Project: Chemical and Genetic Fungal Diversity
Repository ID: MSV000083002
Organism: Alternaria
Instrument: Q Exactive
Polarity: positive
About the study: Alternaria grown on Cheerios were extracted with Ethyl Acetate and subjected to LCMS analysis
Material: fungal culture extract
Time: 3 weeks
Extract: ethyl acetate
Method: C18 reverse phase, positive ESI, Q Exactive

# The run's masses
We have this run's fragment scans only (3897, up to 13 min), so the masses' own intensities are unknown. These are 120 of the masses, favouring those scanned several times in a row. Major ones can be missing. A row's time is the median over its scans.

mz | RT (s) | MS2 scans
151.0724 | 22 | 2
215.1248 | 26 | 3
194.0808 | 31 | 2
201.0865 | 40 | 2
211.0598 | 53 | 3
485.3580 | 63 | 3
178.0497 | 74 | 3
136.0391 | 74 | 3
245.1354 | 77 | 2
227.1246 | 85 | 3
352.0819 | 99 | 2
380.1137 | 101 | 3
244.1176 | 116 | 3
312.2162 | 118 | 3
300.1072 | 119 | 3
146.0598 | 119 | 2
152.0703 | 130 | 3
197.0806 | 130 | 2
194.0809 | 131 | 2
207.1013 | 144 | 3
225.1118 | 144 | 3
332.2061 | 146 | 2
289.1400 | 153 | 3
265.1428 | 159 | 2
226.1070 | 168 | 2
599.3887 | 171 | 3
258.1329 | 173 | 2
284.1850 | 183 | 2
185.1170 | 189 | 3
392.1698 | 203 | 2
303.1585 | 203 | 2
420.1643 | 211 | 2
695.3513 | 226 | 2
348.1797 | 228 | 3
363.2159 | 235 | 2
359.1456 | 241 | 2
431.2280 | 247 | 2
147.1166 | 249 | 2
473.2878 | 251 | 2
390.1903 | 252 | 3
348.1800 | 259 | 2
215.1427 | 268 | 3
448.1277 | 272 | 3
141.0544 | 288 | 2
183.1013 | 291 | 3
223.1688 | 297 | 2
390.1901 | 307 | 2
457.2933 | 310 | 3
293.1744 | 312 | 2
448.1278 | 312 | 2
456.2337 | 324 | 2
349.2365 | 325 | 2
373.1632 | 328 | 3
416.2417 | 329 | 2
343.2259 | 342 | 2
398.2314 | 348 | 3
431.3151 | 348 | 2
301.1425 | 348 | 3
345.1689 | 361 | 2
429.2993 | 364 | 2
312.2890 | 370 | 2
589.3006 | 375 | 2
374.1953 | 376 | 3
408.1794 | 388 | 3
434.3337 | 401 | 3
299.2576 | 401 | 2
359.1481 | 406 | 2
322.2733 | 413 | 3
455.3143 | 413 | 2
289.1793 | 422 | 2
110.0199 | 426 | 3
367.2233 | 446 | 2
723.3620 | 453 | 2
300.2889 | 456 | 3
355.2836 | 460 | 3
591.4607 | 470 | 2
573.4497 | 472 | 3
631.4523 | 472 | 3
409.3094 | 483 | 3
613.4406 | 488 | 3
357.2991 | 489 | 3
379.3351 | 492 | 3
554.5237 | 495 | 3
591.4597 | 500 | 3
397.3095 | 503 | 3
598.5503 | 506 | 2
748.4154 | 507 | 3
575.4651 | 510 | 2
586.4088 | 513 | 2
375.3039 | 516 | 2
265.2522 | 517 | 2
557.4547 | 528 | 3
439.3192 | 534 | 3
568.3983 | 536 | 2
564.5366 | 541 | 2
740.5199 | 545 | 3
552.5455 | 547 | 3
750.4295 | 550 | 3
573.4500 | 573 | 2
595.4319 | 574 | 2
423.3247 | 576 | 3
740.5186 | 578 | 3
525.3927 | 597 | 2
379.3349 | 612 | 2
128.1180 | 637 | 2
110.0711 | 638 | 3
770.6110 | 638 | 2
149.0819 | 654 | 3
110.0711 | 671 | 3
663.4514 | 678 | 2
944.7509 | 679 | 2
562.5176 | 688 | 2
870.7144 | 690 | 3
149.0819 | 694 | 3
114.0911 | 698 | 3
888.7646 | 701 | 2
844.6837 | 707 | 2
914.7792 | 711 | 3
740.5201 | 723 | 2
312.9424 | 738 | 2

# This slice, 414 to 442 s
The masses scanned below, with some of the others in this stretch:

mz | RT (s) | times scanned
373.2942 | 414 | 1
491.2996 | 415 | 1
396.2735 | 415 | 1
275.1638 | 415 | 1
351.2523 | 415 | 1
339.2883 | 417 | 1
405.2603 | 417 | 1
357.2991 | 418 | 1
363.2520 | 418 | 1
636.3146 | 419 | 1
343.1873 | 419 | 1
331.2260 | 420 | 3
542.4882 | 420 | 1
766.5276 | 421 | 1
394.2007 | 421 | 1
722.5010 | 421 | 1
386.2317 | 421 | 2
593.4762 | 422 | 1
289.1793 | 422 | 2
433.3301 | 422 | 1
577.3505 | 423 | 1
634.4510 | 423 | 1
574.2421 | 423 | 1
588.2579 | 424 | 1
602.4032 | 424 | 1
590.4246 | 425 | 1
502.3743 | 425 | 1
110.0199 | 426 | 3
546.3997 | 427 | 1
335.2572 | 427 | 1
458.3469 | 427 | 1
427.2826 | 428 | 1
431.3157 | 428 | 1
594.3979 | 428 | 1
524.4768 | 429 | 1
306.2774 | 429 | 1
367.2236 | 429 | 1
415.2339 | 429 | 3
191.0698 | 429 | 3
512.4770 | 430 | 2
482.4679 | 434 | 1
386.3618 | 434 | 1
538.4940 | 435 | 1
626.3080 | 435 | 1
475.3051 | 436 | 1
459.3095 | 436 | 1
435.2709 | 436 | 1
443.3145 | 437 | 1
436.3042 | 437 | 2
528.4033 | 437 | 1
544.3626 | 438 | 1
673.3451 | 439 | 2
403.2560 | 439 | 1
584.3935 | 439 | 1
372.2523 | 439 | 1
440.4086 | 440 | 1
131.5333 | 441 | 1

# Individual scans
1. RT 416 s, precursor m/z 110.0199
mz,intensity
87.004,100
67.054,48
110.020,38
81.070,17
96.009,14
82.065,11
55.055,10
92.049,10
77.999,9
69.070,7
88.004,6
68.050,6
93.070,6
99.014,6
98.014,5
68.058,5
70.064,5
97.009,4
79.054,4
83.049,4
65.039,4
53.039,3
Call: Formula: undetermined. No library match.

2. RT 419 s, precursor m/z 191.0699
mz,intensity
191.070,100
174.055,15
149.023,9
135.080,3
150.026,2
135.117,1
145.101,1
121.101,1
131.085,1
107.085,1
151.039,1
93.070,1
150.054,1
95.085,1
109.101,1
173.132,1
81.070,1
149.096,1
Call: Ion formula probably C11H11O3+. This scan alone may not settle the call.

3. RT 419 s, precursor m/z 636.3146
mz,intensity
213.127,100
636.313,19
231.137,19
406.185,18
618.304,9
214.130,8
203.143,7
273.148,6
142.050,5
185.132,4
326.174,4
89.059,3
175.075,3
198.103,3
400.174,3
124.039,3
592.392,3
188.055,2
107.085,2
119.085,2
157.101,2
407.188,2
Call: Ion formula probably C36H46NO9+.
Peaks:
142.050 C6H8NO3+
185.132 C14H17+
203.143 C14H19O+
213.127 C15H17O+
231.137 C15H19O2+
273.148 C17H21O3+
406.185 C21H28NO7+
618.304 C36H44NO8+ (H2O lost)
636.313 C36H46NO9+ precursor

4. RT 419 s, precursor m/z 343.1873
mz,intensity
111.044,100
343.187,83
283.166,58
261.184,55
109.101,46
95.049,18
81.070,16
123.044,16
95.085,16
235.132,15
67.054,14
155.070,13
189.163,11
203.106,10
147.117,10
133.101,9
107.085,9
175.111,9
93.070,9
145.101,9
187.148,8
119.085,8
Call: Ion C19H28NaO4+, likely [M+Na]+ of C19H28O4; structure open.
Peaks:
67.054 C5H7+
81.070 C6H9+
93.070 C7H9+
95.049 C6H7O+
95.085 C7H11+
107.085 C8H11+
109.101 C8H13+
111.044 C6H7O2+
119.085 C9H11+
123.044 C7H7O2+
145.101 C11H13+ (C8H15NaO4 lost)
155.070 C8H11O3+ (C11H17NaO lost)
175.111 C12H15O+ (C7H13NaO3 lost)
187.148 C14H19+ (C5H9NaO4 lost)
189.163 C14H21+ (C5H7NaO4 lost)
203.106 C13H15O2+ (C6H13NaO2 lost)
235.132 C14H19O3+ (C5H9NaO lost)
261.184 C17H25O2+ (C2H3NaO2 lost)
283.166 C17H24NaO2+ (C2H4O2 lost)
343.187 C19H28NaO4+ precursor

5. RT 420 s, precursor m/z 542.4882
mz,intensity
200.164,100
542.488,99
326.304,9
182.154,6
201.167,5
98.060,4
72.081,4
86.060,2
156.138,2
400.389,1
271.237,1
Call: Ion formula probably C31H64N3O4+.
Peaks:
182.154 C11H20NO+
200.164 C11H22NO2+
326.304 C20H40NO2+
542.488 C31H64N3O4+ precursor

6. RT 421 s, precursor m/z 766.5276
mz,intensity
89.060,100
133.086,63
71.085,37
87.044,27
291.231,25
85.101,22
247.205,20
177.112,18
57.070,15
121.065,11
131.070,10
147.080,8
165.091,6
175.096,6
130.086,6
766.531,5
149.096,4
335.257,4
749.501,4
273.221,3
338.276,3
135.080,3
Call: Tentatively CCCCCCCCCc1ccc(OCCOCCOCCOCCOCCOCCOCCOCCOCCOCCOCCOCCO)cc1 or a related isomer (C39H72O13, [M+NH4]+).
Peaks:
57.070 C4H9+
71.085 C5H11+
85.101 C6H13+
87.044 C4H7O2+
89.060 C4H9O2+
121.065 C8H9O+
131.070 C6H11O3+
147.080 C10H11O+
149.096 C10H13O+
165.091 C10H13O2+
175.096 C8H15O4+
177.112 C8H17O4+
247.205 C17H27O+
291.231 C19H31O2+
335.257 C21H35O3+
766.531 C39H76NO13+ precursor
Chance of each structure for C39H72O13 [M+NH4]+:
CCCCCCCCCc1ccc(OCCOCCOCCOCCOCCOCCOCCOCCOCCOCCOCCOCCO)cc1: 33%
CCCCCCC(C)(C)c1ccc(OCCOCCOCCOCCOCCOCCOCCOCCOCCOCCOCCOCCO)cc1: 4%
not listed: 63%

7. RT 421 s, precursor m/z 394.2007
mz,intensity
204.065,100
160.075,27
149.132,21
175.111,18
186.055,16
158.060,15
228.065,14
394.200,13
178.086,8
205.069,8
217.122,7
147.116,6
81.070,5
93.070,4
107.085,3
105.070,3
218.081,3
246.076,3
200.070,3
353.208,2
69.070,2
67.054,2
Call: The ion is C24H28NO4+.
Peaks:
81.070 C6H9+
149.132 C11H17+
158.060 C10H8NO+
160.075 C10H10NO+
175.111 C12H15O+
178.086 C10H12NO2+
186.055 C11H8NO2+
204.065 C11H10NO3+ (C13H18O lost)
217.122 C14H17O2+ (C10H11NO2 lost)
228.065 C13H10NO3+ (C11H18O lost)
394.200 C24H28NO4+ precursor

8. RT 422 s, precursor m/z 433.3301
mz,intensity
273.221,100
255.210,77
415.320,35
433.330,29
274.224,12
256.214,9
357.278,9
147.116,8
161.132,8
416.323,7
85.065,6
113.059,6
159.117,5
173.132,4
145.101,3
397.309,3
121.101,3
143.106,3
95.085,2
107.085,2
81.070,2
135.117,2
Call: Tentatively Barbourgenin, CC1C2C(CC3C4CCC5CC(O)CCC5(C)C4CCC32C)OC12CCC(CO)CO2 or a related isomer (C27H44O4, [M+H]+).
Peaks:
85.065 C5H9O+
113.059 C6H9O2+
159.117 C12H15+
161.132 C12H17+
173.132 C13H17+
255.210 C19H27+ (C8H18O4 lost)
273.221 C19H29O+ (C8H16O3 lost)
357.278 C24H37O2+ (C3H8O2 lost)
415.320 C27H43O3+ (H2O lost)
433.330 C27H45O4+ precursor

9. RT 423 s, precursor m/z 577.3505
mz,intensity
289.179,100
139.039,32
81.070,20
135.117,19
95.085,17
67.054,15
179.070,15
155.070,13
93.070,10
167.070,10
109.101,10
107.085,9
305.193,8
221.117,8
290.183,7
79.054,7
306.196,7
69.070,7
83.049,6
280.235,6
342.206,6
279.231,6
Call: The ion is C36H49O6+.
Peaks:
67.054 C5H7+
69.070 C5H9+
79.054 C6H7+
81.070 C6H9+
83.049 C5H7O+
93.070 C7H9+
95.085 C7H11+
107.085 C8H11+
109.101 C8H13+
135.117 C10H15+
139.039 C7H7O3+
155.070 C8H11O3+
167.070 C9H11O3+
179.070 C10H11O3+
221.117 C13H17O3+
279.231 C18H31O2+
289.179 C18H25O3+

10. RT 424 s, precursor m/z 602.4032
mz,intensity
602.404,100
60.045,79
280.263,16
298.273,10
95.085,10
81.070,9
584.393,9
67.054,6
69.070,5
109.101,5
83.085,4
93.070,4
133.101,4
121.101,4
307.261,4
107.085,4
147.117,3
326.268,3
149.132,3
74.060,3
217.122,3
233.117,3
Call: Ion formula probably C35H56NO7+.
Peaks:
60.045 C2H6NO+
67.054 C5H7+
69.070 C5H9+
74.060 C3H8NO+
81.070 C6H9+
83.085 C6H11+
93.070 C7H9+
95.085 C7H11+
107.085 C8H11+
109.101 C8H13+
149.132 C11H17+
217.122 C14H17O2+
280.263 C18H34NO+
298.273 C18H36NO2+
326.268 C19H36NO3+
584.393 C35H54NO6+ (H2O lost)
602.404 C35H56NO7+ precursor

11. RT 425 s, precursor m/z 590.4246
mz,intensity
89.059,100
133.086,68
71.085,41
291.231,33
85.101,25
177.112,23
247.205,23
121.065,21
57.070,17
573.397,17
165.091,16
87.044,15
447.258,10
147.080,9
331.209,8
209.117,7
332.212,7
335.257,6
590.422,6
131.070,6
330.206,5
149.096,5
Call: Tentatively CCCCCCCCCc1ccc(OCCOCCOCCOCCOCCOCCOCCOCCO)cc1 or a related isomer (C31H56O9, [M+NH4]+).
Peaks:
57.070 C4H9+
71.085 C5H11+
85.101 C6H13+
87.044 C4H7O2+
121.065 C8H9O+
131.070 C6H11O3+
147.080 C10H11O+
149.096 C10H13O+
165.091 C10H13O2+
209.117 C12H17O3+
247.205 C17H27O+
291.231 C19H31O2+
447.258 C22H39O9+ (C9H21N lost)
573.397 C31H57O9+ (NH3 lost)
590.422 C31H60NO9+ precursor
Chance of each structure for C31H56O9 [M+NH4]+:
CCCCCCCCCc1ccc(OCCOCCOCCOCCOCCOCCOCCOCCO)cc1: 30%
CCCCCCC(C)(C)c1ccc(OCCOCCOCCOCCOCCOCCOCCOCCO)cc1: 20%
not listed: 50%

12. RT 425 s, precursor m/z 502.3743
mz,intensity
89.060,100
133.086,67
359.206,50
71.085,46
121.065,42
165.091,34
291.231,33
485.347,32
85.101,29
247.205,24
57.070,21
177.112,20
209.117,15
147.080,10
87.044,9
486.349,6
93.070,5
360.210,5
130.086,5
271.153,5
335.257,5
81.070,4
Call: Ion C27H52NO7+, likely [M+NH4]+ of C27H48O7; structure open.
Peaks:
57.070 C4H9+
71.085 C5H11+
81.070 C6H9+
85.101 C6H13+
87.044 C4H7O2+
93.070 C7H9+
121.065 C8H9O+
147.080 C10H11O+
165.091 C10H13O2+
209.117 C12H17O3+
247.205 C17H27O+
271.153 C14H23O5+
359.206 C18H31O7+ (C9H21N lost)
485.347 C27H49O7+ (NH3 lost)
Chance of each structure for C27H48O7 [M+NH4]+:
CCCCCCC(C)(C)c1ccc(OCCOCCOCCOCCOCCOCCO)cc1: 21%
CCCCCCCCCc1ccc(OCCOCCOCCOCCOCCOCCO)cc1: 14%
not listed: 65%

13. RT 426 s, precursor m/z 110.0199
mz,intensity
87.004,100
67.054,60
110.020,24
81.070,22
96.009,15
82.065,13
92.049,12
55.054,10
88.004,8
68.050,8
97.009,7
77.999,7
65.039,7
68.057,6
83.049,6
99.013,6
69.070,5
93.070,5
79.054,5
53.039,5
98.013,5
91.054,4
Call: Reads as inorganic or metal-containing ion. This scan alone may not settle the call.

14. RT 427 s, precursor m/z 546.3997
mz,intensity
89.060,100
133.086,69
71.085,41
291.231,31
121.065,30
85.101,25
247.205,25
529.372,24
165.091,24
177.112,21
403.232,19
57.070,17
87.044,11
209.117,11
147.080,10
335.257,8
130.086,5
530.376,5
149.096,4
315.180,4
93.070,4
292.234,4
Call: Tentatively CCCCCCCCCc1ccc(OCCOCCOCCOCCOCCOCCOCCO)cc1 or a related isomer (C29H52O8, [M+NH4]+). Class: Benzene and substituted derivatives.
Peaks:
57.070 C4H9+
71.085 C5H11+
85.101 C6H13+
87.044 C4H7O2+
121.065 C8H9O+
147.080 C10H11O+
149.096 C10H13O+
165.091 C10H13O2+
209.117 C12H17O3+
247.205 C17H27O+
291.231 C19H31O2+
403.232 C20H35O8+ (C9H21N lost)
529.372 C29H53O8+ (NH3 lost)
Chance of each structure for C29H52O8 [M+NH4]+:
CCCCCCCCCc1ccc(OCCOCCOCCOCCOCCOCCOCCO)cc1: 22%
CCCCCCC(C)(C)c1ccc(OCCOCCOCCOCCOCCOCCOCCO)cc1: 18%
not listed: 60%

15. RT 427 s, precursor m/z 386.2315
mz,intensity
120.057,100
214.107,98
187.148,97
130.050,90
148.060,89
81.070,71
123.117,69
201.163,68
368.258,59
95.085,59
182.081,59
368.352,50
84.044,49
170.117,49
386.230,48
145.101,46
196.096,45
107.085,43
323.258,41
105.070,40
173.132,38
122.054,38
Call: Ion formula probably C23H32NO4+. This scan alone may not settle the call.
Peaks:
81.070 C6H9+
84.044 C4H6NO+
95.085 C7H11+
105.070 C8H9+
107.085 C8H11+
120.057 C8H8O+•
123.117 C9H15+
130.050 C5H8NO3+
145.101 C11H13+
148.060 C5H10NO4+
170.117 C9H16NO2+
173.132 C13H17+
182.081 C9H12NO3+
187.148 C14H19+ (C9H13NO4 lost)
196.096 C10H14NO3+ (C13H18O lost)
201.163 C15H21+ (C8H11NO4 lost)
214.107 C10H16NO4+ (C13H16 lost)
386.230 C23H32NO4+ precursor

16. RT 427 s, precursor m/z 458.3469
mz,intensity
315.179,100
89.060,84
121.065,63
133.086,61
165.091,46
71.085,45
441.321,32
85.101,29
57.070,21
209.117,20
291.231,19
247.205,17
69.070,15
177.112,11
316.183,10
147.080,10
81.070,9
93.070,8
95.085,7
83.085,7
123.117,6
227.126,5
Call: Ion C25H48NO6+, likely [M+NH4]+ of C25H44O6; structure open.
Peaks:
57.070 C4H9+
69.070 C5H9+
71.085 C5H11+
81.070 C6H9+
83.085 C6H11+
85.101 C6H13+
93.070 C7H9+
95.085 C7H11+
121.065 C8H9O+
123.117 C9H15+
147.080 C10H11O+
165.091 C10H13O2+
209.117 C12H17O3+
247.205 C17H27O+
315.179 C16H27O6+ (C9H21N lost)
441.321 C25H45O6+ (NH3 lost)
Chance of each structure for C25H44O6 [M+NH4]+:
CCCCCCC(C)(C)c1ccc(OCCOCCOCCOCCOCCO)cc1: 28%
CCCCCCCCCc1ccc(OCCOCCOCCOCCOCCO)cc1: 14%
not listed: 58%

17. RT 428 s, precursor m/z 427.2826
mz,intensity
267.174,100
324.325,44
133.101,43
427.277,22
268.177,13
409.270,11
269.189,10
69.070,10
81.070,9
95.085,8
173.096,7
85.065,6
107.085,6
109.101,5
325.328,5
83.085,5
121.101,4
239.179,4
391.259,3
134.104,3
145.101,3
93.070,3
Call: Ion formula probably C27H39O4+.
Peaks:
69.070 C5H9+
81.070 C6H9+
83.085 C6H11+
85.065 C5H9O+
95.085 C7H11+
107.085 C8H11+
109.101 C8H13+
173.096 C12H13O+
267.174 C19H23O+ (C8H16O3 lost)
269.189 C19H25O+ (C8H14O3 lost)

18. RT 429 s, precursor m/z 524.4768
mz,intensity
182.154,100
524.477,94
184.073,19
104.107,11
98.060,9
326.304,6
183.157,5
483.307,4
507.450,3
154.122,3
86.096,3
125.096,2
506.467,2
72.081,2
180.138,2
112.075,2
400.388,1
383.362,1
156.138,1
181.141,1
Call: Ion formula probably C31H62N3O3+.
Peaks:
98.060 C5H8NO+
104.107 C5H14NO+
182.154 C11H20NO+
326.304 C20H40NO2+ (C11H22N2O lost)
524.477 C31H62N3O3+ precursor

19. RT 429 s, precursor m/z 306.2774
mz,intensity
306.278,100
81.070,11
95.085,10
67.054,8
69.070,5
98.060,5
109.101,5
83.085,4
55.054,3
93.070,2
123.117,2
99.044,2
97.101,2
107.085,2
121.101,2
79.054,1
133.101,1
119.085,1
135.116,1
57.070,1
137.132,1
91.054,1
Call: Ion C20H36NO+, likely [M+H]+ of C20H35NO; structure open.
Peaks:
55.054 C4H7+
57.070 C4H9+
67.054 C5H7+
69.070 C5H9+
79.054 C6H7+
81.070 C6H9+
83.085 C6H11+
91.054 C7H7+
93.070 C7H9+
95.085 C7H11+
97.101 C7H13+
98.060 C5H8NO+
107.085 C8H11+ (C12H25NO lost)
109.101 C8H13+ (C12H23NO lost)
119.085 C9H11+ (C11H25NO lost)
123.117 C9H15+ (C11H21NO lost)
135.116 C10H15+ (C10H21NO lost)
137.132 C10H17+ (C10H19NO lost)
306.278 C20H36NO+ precursor

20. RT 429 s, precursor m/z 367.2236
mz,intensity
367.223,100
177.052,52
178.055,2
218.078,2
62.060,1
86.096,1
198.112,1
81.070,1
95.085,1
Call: Ion formula probably C22H32NaO3+.
Peaks:
177.052 C8H10NaO3+ (C14H22 lost)
367.223 C22H32NaO3+ precursor
Chance of each structure for C22H32O3 [M+Na]+:
Tricycloalternarene 4a, COC1CCC(=O)C2=C1OC1(C)CC=C(C(C)CCC=C(C)C)C1C2: 19%
Tricycloalternarene 4b, COC1CCC2=C(CC3C(C(C)CCC=C(C)C)=CCC3(C)O2)C1=O: 16%
not listed: 65%

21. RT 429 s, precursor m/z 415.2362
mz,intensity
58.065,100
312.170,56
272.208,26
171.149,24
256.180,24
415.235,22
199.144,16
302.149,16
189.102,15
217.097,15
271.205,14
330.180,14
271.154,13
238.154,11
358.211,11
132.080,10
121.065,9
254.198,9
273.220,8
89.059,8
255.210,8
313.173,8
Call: Fragments with one fitting formula: 171.149 C9H19N2O+, 132.080 C9H10N+, 121.065 C8H9O+, 89.059 C4H9O2+, 58.065 C3H8N+. Formula: undetermined. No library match.

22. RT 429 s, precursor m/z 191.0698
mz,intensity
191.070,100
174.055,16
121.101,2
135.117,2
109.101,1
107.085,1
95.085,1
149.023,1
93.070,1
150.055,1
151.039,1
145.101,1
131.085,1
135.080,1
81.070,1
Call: Probably not a sample metabolite as such: calcium adduct ion, CaC5H15N2O3+.

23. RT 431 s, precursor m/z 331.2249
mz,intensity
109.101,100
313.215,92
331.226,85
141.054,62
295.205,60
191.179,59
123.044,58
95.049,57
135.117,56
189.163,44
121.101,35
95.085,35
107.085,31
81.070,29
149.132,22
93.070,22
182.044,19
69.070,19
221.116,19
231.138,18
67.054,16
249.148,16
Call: Ion C21H31O3+, likely [M+H]+ of C21H30O3; structure open.
Peaks:
67.054 C5H7+
69.070 C5H9+
81.070 C6H9+
93.070 C7H9+
95.049 C6H7O+
95.085 C7H11+
107.085 C8H11+
109.101 C8H13+
123.044 C7H7O2+
135.117 C10H15+ (C11H16O3 lost)
141.054 C7H9O3+ (C14H22 lost)
149.132 C11H17+ (C10H14O3 lost)
189.163 C14H21+ (C7H10O3 lost)
191.179 C14H23+ (C7H8O3 lost)
221.116 C13H17O3+ (C8H14 lost)
231.138 C15H19O2+ (C6H12O lost)
249.148 C15H21O3+ (C6H10 lost)
295.205 C21H27O+ (2 H2O lost)
313.215 C21H29O2+ (H2O lost)
331.226 C21H31O3+ precursor

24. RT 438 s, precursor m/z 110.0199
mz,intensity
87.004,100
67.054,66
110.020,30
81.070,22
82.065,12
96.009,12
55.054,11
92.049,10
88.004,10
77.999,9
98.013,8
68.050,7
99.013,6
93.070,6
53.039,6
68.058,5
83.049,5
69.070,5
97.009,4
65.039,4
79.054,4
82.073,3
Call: Reads as inorganic or metal-containing ion. This scan alone may not settle the call.

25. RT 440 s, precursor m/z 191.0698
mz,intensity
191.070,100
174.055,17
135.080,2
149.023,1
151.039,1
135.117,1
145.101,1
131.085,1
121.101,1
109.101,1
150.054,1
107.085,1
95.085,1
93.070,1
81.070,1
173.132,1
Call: Probably not a sample metabolite as such: calcium adduct ion, CaC5H15N2O3+.

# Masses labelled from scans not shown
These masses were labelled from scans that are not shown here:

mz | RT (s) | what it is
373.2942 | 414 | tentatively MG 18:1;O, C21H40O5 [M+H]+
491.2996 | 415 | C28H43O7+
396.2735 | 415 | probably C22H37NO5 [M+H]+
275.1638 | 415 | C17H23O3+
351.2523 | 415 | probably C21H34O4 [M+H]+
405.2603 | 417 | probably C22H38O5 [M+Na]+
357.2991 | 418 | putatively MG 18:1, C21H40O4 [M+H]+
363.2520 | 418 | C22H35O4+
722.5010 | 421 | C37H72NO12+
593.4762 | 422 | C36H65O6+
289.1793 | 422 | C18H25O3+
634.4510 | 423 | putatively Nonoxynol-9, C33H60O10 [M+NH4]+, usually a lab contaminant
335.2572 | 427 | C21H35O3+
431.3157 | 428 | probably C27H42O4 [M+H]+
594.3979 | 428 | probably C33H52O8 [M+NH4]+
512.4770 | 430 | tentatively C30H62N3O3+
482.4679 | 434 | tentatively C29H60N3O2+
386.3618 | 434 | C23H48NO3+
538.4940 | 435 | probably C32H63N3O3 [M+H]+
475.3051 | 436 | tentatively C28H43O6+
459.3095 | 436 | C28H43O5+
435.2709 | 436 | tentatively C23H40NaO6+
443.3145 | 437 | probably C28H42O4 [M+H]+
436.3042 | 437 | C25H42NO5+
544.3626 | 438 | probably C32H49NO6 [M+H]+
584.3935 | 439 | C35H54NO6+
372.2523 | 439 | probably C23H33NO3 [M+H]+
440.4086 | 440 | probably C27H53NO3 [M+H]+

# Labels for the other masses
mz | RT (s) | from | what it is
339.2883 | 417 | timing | probably [M+H-H2O]+ of the molecule that gives 357.2991 (putatively MG 18:1)
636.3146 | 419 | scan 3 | tentatively C36H46NO9+
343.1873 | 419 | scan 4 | probably C19H28O4 [M+Na]+
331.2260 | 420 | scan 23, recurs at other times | probably C21H30O3 [M+H]+ (perhaps background, or a peak's tail)
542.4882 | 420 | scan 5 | tentatively C31H64N3O4+
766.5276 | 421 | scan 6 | tentatively CCCCCCCCCc1ccc(OCCOCCOCCOCCOCCOCCOCCOCCOCCOCCOCCOCCO)cc1 or an isomer, C39H72O13 [M+NH4]+, usually a lab contaminant
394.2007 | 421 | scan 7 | C24H28NO4+
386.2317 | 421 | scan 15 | tentatively C23H32NO4+
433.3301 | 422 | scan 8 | tentatively Barbourgenin or an isomer, C27H44O4 [M+H]+
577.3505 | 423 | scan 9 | C36H49O6+
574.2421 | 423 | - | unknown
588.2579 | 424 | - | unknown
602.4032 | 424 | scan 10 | tentatively C35H56NO7+
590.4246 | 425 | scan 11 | tentatively CCCCCCCCCc1ccc(OCCOCCOCCOCCOCCOCCOCCOCCO)cc1 or an isomer, C31H56O9 [M+NH4]+, usually a lab contaminant
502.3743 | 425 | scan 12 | probably C27H48O7 [M+NH4]+, in a PEG-type series, so probably a contaminant
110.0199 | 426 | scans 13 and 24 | probably an inorganic or metal-containing ion
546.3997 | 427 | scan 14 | tentatively CCCCCCCCCc1ccc(OCCOCCOCCOCCOCCOCCOCCO)cc1 or an isomer, C29H52O8 [M+NH4]+, usually a lab contaminant
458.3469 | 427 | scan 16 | probably C25H44O6 [M+NH4]+, in a PEG-type series, so probably a contaminant
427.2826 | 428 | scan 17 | tentatively C27H39O4+
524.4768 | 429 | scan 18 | tentatively C31H62N3O3+
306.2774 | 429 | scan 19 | probably C20H35NO [M+H]+
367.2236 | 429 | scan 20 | tentatively C22H32NaO3+
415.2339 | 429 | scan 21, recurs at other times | unknown (perhaps background, or a peak's tail)
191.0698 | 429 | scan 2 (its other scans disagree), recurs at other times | tentatively C11H11O3+ (perhaps background, or a peak's tail)
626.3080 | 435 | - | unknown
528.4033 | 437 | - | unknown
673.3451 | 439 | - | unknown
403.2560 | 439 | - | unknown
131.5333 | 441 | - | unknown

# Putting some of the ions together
- At 418 s, 2 masses probably come from one molecule, putatively MG 18:1 (C21H40O4): 357.2991 [M+H]+ and 339.2883 [M+H-H2O]+.